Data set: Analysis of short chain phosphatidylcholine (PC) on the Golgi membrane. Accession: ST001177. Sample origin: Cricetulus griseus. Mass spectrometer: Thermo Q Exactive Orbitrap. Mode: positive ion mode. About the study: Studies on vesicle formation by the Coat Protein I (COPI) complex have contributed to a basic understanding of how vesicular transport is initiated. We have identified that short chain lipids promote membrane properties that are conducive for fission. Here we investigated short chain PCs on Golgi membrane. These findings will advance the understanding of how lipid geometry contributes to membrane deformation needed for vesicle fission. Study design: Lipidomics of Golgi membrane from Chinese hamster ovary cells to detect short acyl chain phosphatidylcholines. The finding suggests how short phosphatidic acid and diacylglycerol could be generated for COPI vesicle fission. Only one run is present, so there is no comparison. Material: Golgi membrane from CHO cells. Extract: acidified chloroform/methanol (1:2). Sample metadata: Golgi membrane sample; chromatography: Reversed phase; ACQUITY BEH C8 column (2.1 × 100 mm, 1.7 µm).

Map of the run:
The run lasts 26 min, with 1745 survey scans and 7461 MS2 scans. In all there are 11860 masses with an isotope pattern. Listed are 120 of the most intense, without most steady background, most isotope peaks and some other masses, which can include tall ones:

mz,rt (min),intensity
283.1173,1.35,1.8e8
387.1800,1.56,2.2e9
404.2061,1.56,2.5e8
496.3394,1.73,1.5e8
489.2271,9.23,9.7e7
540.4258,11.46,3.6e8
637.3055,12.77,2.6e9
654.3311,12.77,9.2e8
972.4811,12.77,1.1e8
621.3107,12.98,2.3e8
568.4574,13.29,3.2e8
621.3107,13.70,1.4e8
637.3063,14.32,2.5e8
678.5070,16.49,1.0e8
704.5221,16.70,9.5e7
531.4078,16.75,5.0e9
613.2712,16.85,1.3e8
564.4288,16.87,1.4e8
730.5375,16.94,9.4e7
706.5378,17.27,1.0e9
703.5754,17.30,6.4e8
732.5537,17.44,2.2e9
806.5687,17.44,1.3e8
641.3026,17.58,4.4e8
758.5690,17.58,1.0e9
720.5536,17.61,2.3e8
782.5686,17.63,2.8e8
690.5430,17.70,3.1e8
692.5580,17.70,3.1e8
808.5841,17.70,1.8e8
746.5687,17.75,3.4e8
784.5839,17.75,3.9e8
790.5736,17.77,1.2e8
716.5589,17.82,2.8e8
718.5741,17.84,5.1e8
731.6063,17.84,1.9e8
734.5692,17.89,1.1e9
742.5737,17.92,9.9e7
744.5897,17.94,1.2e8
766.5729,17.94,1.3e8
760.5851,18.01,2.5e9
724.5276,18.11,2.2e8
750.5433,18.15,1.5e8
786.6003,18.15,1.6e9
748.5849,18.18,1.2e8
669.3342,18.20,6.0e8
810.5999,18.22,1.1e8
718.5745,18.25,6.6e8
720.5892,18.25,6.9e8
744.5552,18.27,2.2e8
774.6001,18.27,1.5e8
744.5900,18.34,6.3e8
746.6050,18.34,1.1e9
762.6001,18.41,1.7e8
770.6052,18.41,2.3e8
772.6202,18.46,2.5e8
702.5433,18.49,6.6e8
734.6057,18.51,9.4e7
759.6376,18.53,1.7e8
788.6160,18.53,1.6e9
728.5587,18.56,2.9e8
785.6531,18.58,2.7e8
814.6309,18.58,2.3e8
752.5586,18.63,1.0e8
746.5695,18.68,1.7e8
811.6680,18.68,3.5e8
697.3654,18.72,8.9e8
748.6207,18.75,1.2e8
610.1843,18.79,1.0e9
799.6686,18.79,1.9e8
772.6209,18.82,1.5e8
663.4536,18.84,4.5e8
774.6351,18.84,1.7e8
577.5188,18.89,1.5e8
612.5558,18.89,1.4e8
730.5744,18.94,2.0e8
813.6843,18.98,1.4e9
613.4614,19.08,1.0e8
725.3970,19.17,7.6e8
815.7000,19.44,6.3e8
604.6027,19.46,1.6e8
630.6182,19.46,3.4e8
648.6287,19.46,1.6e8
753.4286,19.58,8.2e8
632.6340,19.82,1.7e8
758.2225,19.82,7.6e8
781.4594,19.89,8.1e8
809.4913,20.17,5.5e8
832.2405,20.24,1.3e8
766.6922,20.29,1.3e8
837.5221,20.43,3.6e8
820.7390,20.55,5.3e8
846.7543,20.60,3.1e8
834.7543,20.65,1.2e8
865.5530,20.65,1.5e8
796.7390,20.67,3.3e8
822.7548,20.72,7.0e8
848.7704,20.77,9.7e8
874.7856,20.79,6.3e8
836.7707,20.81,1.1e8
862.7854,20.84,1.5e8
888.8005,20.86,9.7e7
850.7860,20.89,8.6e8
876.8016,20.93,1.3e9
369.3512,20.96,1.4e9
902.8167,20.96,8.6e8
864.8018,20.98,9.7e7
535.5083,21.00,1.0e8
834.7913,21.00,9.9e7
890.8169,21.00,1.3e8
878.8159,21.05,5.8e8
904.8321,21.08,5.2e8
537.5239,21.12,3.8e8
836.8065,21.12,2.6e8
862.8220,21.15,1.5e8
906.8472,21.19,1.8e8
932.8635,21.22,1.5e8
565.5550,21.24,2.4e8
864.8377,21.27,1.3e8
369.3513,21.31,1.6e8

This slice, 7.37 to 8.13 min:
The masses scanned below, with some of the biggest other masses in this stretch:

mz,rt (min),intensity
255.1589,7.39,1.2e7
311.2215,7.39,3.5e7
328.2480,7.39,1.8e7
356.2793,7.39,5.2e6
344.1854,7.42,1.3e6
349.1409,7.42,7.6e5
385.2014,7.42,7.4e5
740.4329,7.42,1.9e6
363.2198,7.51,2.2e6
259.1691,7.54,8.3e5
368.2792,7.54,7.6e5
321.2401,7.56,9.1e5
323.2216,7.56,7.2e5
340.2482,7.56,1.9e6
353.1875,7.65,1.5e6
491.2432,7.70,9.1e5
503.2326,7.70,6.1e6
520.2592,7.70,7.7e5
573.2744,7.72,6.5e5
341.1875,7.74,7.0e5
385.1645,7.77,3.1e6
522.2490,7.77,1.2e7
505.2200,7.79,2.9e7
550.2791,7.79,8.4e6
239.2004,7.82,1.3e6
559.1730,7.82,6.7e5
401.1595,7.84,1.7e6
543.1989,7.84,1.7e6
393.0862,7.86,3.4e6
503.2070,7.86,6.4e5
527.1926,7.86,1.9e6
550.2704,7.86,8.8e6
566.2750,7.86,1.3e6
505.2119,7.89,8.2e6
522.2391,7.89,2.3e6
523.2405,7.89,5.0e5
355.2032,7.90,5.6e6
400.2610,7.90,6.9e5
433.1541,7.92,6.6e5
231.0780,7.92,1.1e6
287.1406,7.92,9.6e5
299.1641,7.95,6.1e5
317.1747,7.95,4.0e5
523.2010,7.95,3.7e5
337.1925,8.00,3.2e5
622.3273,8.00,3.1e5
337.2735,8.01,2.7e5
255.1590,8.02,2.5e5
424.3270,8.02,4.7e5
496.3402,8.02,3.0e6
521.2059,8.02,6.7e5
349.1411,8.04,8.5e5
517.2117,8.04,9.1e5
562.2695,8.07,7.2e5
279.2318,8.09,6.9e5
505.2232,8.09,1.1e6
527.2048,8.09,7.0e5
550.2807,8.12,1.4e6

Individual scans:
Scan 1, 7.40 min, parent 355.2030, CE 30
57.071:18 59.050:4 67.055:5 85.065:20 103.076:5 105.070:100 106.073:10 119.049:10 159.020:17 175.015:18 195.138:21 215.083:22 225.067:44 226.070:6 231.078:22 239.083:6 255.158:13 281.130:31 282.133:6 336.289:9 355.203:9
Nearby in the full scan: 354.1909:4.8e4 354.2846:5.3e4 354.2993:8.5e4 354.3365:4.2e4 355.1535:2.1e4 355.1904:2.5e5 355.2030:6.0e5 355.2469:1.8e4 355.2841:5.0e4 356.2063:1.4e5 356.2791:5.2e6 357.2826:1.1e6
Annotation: Best ion formula, uncertain: C21H27N2O3+. (p = 0.60).
Annotated peaks: 355.203 C21H27N2O3+ precursor; 281.130 C17H17N2O2+ (loss of C4H10O); 231.078 C12H11N2O3+; 225.067 C13H9N2O2+; 215.083 C12H11N2O2+; 195.138 C12H19O2+; 119.049 C8H7O+; 105.070 C8H9+; 103.076 C5H11O2+; 85.065 C5H9O+; 67.055 C5H7+; 59.050 C3H7O+; 57.071 C4H9+

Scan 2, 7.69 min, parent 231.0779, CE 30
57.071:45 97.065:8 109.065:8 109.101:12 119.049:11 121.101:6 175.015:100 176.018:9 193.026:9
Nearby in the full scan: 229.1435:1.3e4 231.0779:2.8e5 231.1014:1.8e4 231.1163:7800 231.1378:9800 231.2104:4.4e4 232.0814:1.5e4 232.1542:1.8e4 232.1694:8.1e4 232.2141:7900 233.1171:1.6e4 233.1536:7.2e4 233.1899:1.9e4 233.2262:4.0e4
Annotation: Losses from the precursor: C4H8 to 175.015. By mass alone: 121.101 C9H13+, 109.101 C8H13+, 109.065 C7H9O+, 97.065 C6H9O+.

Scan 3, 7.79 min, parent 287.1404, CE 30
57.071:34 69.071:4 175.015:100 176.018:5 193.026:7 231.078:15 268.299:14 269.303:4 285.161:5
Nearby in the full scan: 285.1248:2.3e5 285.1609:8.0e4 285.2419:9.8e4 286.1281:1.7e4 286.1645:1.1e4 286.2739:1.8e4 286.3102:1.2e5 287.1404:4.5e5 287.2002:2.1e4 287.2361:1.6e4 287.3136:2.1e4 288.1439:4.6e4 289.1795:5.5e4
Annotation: Ion C14H24O4P+, likely [M+H]+ of C14H23O4P; structure open. (p = 0.95).
Annotated peaks: 231.078 C10H16O4P+ (loss of C4H8); 175.015 C6H8O4P+; 69.071 C5H9+; 57.071 C4H9+

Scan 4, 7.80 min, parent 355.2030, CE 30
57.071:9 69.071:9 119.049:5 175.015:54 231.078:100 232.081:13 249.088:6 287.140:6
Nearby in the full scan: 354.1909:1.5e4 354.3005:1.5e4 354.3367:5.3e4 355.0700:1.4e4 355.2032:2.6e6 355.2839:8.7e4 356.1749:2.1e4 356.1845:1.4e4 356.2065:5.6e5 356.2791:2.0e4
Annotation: Best ion formula, uncertain: C19H32O4P+. (p = 0.61).
Annotated peaks: 231.078 C10H16O4P+; 175.015 C6H8O4P+; 119.049 C8H7O+; 69.071 C5H9+; 57.071 C4H9+

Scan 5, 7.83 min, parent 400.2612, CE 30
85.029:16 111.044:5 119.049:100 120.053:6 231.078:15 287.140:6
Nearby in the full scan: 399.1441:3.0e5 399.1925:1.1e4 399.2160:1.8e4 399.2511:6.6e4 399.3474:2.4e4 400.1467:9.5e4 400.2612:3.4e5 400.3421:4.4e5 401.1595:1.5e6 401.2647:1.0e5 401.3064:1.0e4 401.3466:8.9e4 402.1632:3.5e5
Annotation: Tentative formulas, best first: C21H39NO4P+ 0.86. Assuming C21H39NO4P+: fragment formulas: 287.140 C14H24O4P+, 231.078 C10H16O4P+, 119.049 C8H7O+. The spectrum may be mixed.

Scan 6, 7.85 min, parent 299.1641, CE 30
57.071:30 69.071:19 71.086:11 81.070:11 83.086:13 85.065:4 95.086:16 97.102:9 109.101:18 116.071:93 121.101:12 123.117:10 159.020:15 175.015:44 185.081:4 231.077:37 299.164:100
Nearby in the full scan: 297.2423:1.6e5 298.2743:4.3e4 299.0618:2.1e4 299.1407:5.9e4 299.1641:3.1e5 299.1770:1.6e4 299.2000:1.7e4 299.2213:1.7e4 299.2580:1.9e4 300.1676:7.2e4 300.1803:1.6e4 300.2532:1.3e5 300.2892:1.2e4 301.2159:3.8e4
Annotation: Best ion formula, uncertain: C19H23O3+.

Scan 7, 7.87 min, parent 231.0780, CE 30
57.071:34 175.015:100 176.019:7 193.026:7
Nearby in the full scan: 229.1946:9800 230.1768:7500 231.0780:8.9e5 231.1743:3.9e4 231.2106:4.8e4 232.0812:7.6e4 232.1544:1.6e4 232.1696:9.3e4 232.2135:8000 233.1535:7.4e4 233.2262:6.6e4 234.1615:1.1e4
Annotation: Elutes with scan 3, which has this ion among its fragments, so it may be a piece broken off in the ion source. From this scan alone: Best ion formula, uncertain: C10H16O4P+. This spectrum alone may not be enough to confirm it. (p = 0.75).
Annotated peaks: 175.015 C6H8O4P+ (loss of C4H8); 57.071 C4H9+

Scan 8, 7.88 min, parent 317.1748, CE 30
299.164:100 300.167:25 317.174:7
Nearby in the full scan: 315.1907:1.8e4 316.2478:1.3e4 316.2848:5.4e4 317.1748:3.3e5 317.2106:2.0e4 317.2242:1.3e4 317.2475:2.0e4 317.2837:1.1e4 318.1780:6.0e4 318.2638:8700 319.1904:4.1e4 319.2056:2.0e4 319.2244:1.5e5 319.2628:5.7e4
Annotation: Formula only (level 4): C19H24O4, [M+H]+.
Annotated peaks: 317.174 C19H25O4+ precursor; 299.164 C19H23O3+ (loss of H2O)

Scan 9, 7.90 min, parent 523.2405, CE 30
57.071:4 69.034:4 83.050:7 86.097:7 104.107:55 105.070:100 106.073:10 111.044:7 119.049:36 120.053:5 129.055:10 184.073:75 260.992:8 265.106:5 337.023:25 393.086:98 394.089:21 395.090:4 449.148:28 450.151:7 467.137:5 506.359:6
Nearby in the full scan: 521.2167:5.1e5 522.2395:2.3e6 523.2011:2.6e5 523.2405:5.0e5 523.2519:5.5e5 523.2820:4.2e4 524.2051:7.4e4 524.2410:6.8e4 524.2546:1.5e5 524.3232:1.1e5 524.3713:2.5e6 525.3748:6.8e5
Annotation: By mass alone: 129.055 C6H9O3+, 111.044 C6H7O2+, 105.070 C8H9+, 104.107 C5H14NO+, 86.097 C5H12N+, 83.050 C5H7O+. The spectrum may be mixed.

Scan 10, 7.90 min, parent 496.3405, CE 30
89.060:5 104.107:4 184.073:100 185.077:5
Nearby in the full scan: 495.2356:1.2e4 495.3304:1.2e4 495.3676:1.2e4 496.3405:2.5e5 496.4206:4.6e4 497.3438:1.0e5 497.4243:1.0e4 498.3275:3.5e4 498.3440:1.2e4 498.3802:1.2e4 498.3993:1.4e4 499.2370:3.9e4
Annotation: [M+H]+ of LPC 16:0, C24H50NO7P (rule-based lipid annotation).
Annotated peaks: 184.073 C5H15NO4P+; 104.107 C5H14NO+

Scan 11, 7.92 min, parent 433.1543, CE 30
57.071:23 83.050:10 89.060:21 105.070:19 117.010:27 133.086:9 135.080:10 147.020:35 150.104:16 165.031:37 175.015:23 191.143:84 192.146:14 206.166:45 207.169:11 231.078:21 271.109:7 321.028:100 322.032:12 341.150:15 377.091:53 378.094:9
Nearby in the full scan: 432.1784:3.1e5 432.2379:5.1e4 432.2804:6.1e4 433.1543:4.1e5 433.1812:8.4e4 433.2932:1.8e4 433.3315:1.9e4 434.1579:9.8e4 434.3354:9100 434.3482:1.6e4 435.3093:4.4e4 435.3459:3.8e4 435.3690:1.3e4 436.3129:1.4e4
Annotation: By mass alone: 135.080 C9H11O+, 133.086 C6H13O3+, 105.070 C8H9+, 89.060 C4H9O2+, 83.050 C5H7O+.

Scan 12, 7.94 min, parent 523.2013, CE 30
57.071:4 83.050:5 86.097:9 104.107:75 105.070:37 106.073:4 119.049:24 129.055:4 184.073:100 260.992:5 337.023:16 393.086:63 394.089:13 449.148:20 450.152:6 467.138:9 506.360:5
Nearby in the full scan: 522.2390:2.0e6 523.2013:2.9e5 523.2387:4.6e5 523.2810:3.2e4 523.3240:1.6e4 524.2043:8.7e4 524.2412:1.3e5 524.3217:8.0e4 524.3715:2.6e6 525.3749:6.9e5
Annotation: By mass alone: 105.070 C8H9+, 104.107 C5H14NO+, 86.097 C5H12N+, 83.050 C5H7O+. The spectrum may be mixed.

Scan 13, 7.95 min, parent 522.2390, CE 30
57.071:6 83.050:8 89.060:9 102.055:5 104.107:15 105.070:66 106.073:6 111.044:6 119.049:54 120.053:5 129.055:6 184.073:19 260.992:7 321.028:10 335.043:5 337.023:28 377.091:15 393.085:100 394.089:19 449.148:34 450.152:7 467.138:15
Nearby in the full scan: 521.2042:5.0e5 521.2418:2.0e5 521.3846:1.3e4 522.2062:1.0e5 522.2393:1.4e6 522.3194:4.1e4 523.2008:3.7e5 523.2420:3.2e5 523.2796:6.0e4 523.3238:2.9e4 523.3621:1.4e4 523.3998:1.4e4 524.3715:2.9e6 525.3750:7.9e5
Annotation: By mass alone: 129.055 C6H9O3+, 111.044 C6H7O2+, 105.070 C8H9+, 104.107 C5H14NO+, 102.055 C4H8NO2+, 89.060 C4H9O2+, 83.050 C5H7O+.

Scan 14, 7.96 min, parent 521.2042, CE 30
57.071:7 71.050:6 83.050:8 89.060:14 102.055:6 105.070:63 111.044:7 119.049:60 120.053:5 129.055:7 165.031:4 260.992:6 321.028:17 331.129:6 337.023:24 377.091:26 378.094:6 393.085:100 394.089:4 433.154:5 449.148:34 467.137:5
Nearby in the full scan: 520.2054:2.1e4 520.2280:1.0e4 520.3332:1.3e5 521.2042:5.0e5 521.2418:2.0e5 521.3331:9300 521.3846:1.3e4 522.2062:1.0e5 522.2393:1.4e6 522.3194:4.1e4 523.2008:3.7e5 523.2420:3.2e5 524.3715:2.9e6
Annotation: By mass alone: 129.055 C6H9O3+, 111.044 C6H7O2+, 105.070 C8H9+, 102.055 C4H8NO2+, 89.060 C4H9O2+, 83.050 C5H7O+, 71.050 C4H7O+.

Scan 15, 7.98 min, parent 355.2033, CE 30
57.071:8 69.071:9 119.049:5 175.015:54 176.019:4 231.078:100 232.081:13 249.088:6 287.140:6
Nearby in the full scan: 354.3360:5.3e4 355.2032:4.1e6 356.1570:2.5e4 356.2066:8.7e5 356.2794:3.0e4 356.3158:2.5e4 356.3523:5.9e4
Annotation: Best ion formula, uncertain: C19H32O4P+. (p = 0.61).
Annotated peaks: 231.078 C10H16O4P+; 175.015 C6H8O4P+; 119.049 C8H7O+; 69.071 C5H9+; 57.071 C4H9+

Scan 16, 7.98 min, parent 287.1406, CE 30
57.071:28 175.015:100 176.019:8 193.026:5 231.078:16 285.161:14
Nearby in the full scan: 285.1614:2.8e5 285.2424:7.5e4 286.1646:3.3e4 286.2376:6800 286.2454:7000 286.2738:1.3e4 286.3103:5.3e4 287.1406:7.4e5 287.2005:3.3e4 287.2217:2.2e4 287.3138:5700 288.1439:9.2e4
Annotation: Ion C14H24O4P+, likely [M+H]+ of C14H23O4P; structure open. (p = 0.96).
Annotated peaks: 231.078 C10H16O4P+ (loss of C4H8); 175.015 C6H8O4P+; 57.071 C4H9+

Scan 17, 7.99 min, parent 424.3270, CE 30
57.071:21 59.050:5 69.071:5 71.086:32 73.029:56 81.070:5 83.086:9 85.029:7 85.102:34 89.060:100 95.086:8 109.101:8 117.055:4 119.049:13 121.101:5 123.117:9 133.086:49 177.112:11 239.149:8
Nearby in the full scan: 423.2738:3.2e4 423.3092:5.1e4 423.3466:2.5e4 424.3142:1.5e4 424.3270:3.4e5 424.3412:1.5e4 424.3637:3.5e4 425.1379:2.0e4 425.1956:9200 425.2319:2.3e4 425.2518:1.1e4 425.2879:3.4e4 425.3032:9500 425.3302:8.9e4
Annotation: Ion C21H46NO7+, likely [M+NH4]+ of C21H42O7; structure open. (p = 0.79). Likely class: Carboxylic acids and derivatives.
Chance of each structure for C21H42O7 [M+NH4]+: CCCCCCCCCCOCCOCCOCCOCCOCCOC=O (in silico): 0.17; something else: 0.83
Annotated peaks: 239.149 C10H23O6+; 177.112 C8H17O4+; 133.086 C6H13O3+; 121.101 C9H13+; 119.049 C8H7O+; 117.055 C5H9O3+; 109.101 C8H13+; 95.086 C7H11+; 89.060 C4H9O2+; 85.102 C6H13+; 85.029 C4H5O2+; 83.086 C6H11+; 81.070 C6H9+; 73.029 C3H5O2+; 71.086 C5H11+; 69.071 C5H9+; 59.050 C3H7O+; 57.071 C4H9+

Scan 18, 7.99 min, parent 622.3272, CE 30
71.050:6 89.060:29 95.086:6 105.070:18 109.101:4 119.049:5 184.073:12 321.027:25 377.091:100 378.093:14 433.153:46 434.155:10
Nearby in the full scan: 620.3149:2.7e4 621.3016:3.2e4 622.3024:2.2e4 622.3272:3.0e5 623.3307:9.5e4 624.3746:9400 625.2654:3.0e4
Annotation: By mass alone: 105.070 C8H9+, 95.086 C7H11+, 89.060 C4H9O2+, 71.050 C4H7O+.

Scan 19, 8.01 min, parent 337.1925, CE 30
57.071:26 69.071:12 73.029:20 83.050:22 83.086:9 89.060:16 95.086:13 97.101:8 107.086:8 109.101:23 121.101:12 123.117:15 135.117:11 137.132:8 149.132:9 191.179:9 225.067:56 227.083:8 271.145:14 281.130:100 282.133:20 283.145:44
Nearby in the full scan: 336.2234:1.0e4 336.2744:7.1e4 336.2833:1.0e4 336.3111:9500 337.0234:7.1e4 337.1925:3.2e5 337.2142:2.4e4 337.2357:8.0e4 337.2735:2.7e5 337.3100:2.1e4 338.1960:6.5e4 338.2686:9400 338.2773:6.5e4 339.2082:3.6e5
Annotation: Losses from the precursor: C4H8 to 281.130. By mass alone: 149.132 C11H17+, 137.132 C10H17+, 135.117 C10H15+, 121.101 C9H13+, 109.101 C8H13+, 107.086 C8H11+, 97.101 C7H13+, 95.086 C7H11+, 89.060 C4H9O2+, 83.086 C6H11+, 83.050 C5H7O+, 73.029 C3H5O2+, 69.071 C5H9+. The spectrum may be mixed.

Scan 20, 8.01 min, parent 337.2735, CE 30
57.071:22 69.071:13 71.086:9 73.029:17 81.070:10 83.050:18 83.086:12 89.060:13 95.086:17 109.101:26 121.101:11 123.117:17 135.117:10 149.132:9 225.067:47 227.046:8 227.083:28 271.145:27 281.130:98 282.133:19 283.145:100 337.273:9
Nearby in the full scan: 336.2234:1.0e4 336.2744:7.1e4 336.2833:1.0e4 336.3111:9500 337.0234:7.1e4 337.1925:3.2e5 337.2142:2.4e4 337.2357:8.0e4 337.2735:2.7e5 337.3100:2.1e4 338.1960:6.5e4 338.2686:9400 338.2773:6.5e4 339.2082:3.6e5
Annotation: Best ion formula, uncertain: C21H37O3+. Some main peaks are unassigned, so the spectrum may be mixed. The spectrum may be mixed.

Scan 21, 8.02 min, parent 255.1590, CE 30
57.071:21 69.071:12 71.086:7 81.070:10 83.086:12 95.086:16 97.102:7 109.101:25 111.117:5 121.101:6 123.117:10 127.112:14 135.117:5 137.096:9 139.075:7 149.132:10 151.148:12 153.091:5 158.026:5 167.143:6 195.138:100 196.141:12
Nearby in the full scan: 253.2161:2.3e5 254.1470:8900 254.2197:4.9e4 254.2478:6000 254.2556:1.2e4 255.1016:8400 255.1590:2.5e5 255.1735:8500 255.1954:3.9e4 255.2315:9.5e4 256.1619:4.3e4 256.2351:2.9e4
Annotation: Ion C14H23O4+, likely [M+H]+ of C14H22O4; structure open. (p = 0.86).
Annotated peaks: 195.138 C12H19O2+ (loss of C2H4O2); 167.143 C11H19O+ (loss of C3H4O3); 153.091 C9H13O2+; 151.148 C11H19+; 149.132 C11H17+; 139.075 C8H11O2+; 137.096 C9H13O+; 135.117 C10H15+; 127.112 C8H15O+; 121.101 C9H13+; 111.117 C8H15+; 109.101 C8H13+; 97.102 C7H13+; 95.086 C7H11+; 83.086 C6H11+; 81.070 C6H9+; 71.086 C5H11+; 69.071 C5H9+; 57.071 C4H9+

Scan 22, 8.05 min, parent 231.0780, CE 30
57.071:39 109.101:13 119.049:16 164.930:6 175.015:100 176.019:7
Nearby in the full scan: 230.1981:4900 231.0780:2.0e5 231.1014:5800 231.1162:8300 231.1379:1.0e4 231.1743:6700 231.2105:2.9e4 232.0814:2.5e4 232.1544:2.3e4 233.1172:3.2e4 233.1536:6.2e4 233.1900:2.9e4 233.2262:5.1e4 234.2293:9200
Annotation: This mass peaks at the same time as that of scan 3, which has this ion among its fragments, so it may be a piece broken off in the ion source. From this scan alone: Losses from the precursor: C4H8 to 175.015. By mass alone: 109.101 C8H13+.

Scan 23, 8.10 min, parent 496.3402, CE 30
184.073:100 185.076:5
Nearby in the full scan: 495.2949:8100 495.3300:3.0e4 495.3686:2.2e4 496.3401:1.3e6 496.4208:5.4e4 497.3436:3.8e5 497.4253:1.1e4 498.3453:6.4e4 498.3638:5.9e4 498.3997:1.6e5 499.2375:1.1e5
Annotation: Ion formula C24H51NO7P+; adduct and structure open. (p = 0.99). Likely class: Glycerophospholipids.
Annotated peaks: 184.073 C5H15NO4P+

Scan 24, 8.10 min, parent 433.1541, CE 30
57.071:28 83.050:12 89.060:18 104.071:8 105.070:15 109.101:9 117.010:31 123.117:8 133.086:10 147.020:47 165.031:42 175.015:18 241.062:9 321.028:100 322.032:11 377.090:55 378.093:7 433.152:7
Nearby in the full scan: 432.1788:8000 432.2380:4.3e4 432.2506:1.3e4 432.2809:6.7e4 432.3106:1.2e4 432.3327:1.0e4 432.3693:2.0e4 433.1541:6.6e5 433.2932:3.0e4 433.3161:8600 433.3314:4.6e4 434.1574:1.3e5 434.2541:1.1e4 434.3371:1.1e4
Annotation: By mass alone: 109.101 C8H13+, 105.070 C8H9+, 104.071 C4H10NO2+, 89.060 C4H9O2+, 83.050 C5H7O+.

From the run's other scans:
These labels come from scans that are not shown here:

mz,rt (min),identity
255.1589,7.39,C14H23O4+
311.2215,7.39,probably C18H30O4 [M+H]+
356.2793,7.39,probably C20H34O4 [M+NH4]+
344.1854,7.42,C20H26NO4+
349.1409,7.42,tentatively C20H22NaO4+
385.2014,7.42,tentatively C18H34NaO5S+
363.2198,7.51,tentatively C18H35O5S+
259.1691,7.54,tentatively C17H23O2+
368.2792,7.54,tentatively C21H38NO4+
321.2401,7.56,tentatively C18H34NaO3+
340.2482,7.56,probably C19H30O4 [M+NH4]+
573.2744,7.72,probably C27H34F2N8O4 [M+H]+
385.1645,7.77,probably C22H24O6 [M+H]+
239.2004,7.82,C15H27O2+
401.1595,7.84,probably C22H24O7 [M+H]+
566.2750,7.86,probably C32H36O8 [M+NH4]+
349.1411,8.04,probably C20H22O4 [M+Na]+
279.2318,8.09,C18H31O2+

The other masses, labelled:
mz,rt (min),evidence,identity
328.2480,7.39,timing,probably [M+NH4]+ of the molecule that gives 311.2215 (C18H30O4)
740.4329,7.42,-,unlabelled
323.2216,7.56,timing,probably [M+H]+ of the molecule that gives 340.2482 (C19H30O4)
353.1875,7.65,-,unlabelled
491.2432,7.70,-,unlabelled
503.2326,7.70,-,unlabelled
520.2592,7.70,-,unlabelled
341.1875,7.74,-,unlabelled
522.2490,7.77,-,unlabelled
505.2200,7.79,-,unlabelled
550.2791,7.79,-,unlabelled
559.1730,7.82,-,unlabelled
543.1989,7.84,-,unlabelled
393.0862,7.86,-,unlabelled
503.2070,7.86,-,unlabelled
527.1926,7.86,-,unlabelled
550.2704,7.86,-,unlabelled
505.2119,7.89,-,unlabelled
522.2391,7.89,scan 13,unlabelled
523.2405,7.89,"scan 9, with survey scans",probably an isotope peak of 522.2391
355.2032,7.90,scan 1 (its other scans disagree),tentatively C21H27N2O3+
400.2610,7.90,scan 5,unlabelled
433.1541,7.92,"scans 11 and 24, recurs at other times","unlabelled (perhaps background, or a peak's tail)"
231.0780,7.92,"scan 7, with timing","C10H16O4P+, probably an in-source fragment of the molecule that gives 287.1406 (C14H23O4P)"
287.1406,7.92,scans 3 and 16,probably C14H23O4P [M+H]+
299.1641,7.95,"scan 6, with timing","C19H23O3+, probably an in-source fragment of the molecule that gives 317.1747 (C19H24O4)"
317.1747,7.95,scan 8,probably C19H24O4 [M+H]+
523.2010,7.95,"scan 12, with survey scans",probably an isotope peak of 521.2059
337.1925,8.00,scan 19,unlabelled
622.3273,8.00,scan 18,unlabelled
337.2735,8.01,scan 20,tentatively C21H37O3+ (the spectrum may be mixed)
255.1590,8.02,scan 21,probably C14H22O4 [M+H]+
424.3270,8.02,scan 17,probably C21H42O7 [M+NH4]+
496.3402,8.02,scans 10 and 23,"LPC 16:0, C24H50NO7P [M+H]+"
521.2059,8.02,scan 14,unlabelled
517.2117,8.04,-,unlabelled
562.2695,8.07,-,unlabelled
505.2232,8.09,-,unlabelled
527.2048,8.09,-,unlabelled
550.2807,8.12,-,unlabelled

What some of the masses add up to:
- At 7.39 min, 2 masses probably come from one molecule, C18H30O4: 311.2215 [M+H]+ and 328.2480 [M+NH4]+.
- At 7.56 min, 2 masses probably come from one molecule, C19H30O4: 340.2482 [M+NH4]+ and 323.2216 [M+H]+.
- At 7.92 min, 2 masses probably come from one molecule, C14H23O4P: 287.1406 [M+H]+ and 231.0780 fragment.
- At 7.95 min, 2 masses probably come from one molecule, C19H24O4: 317.1747 [M+H]+ and 299.1641 fragment.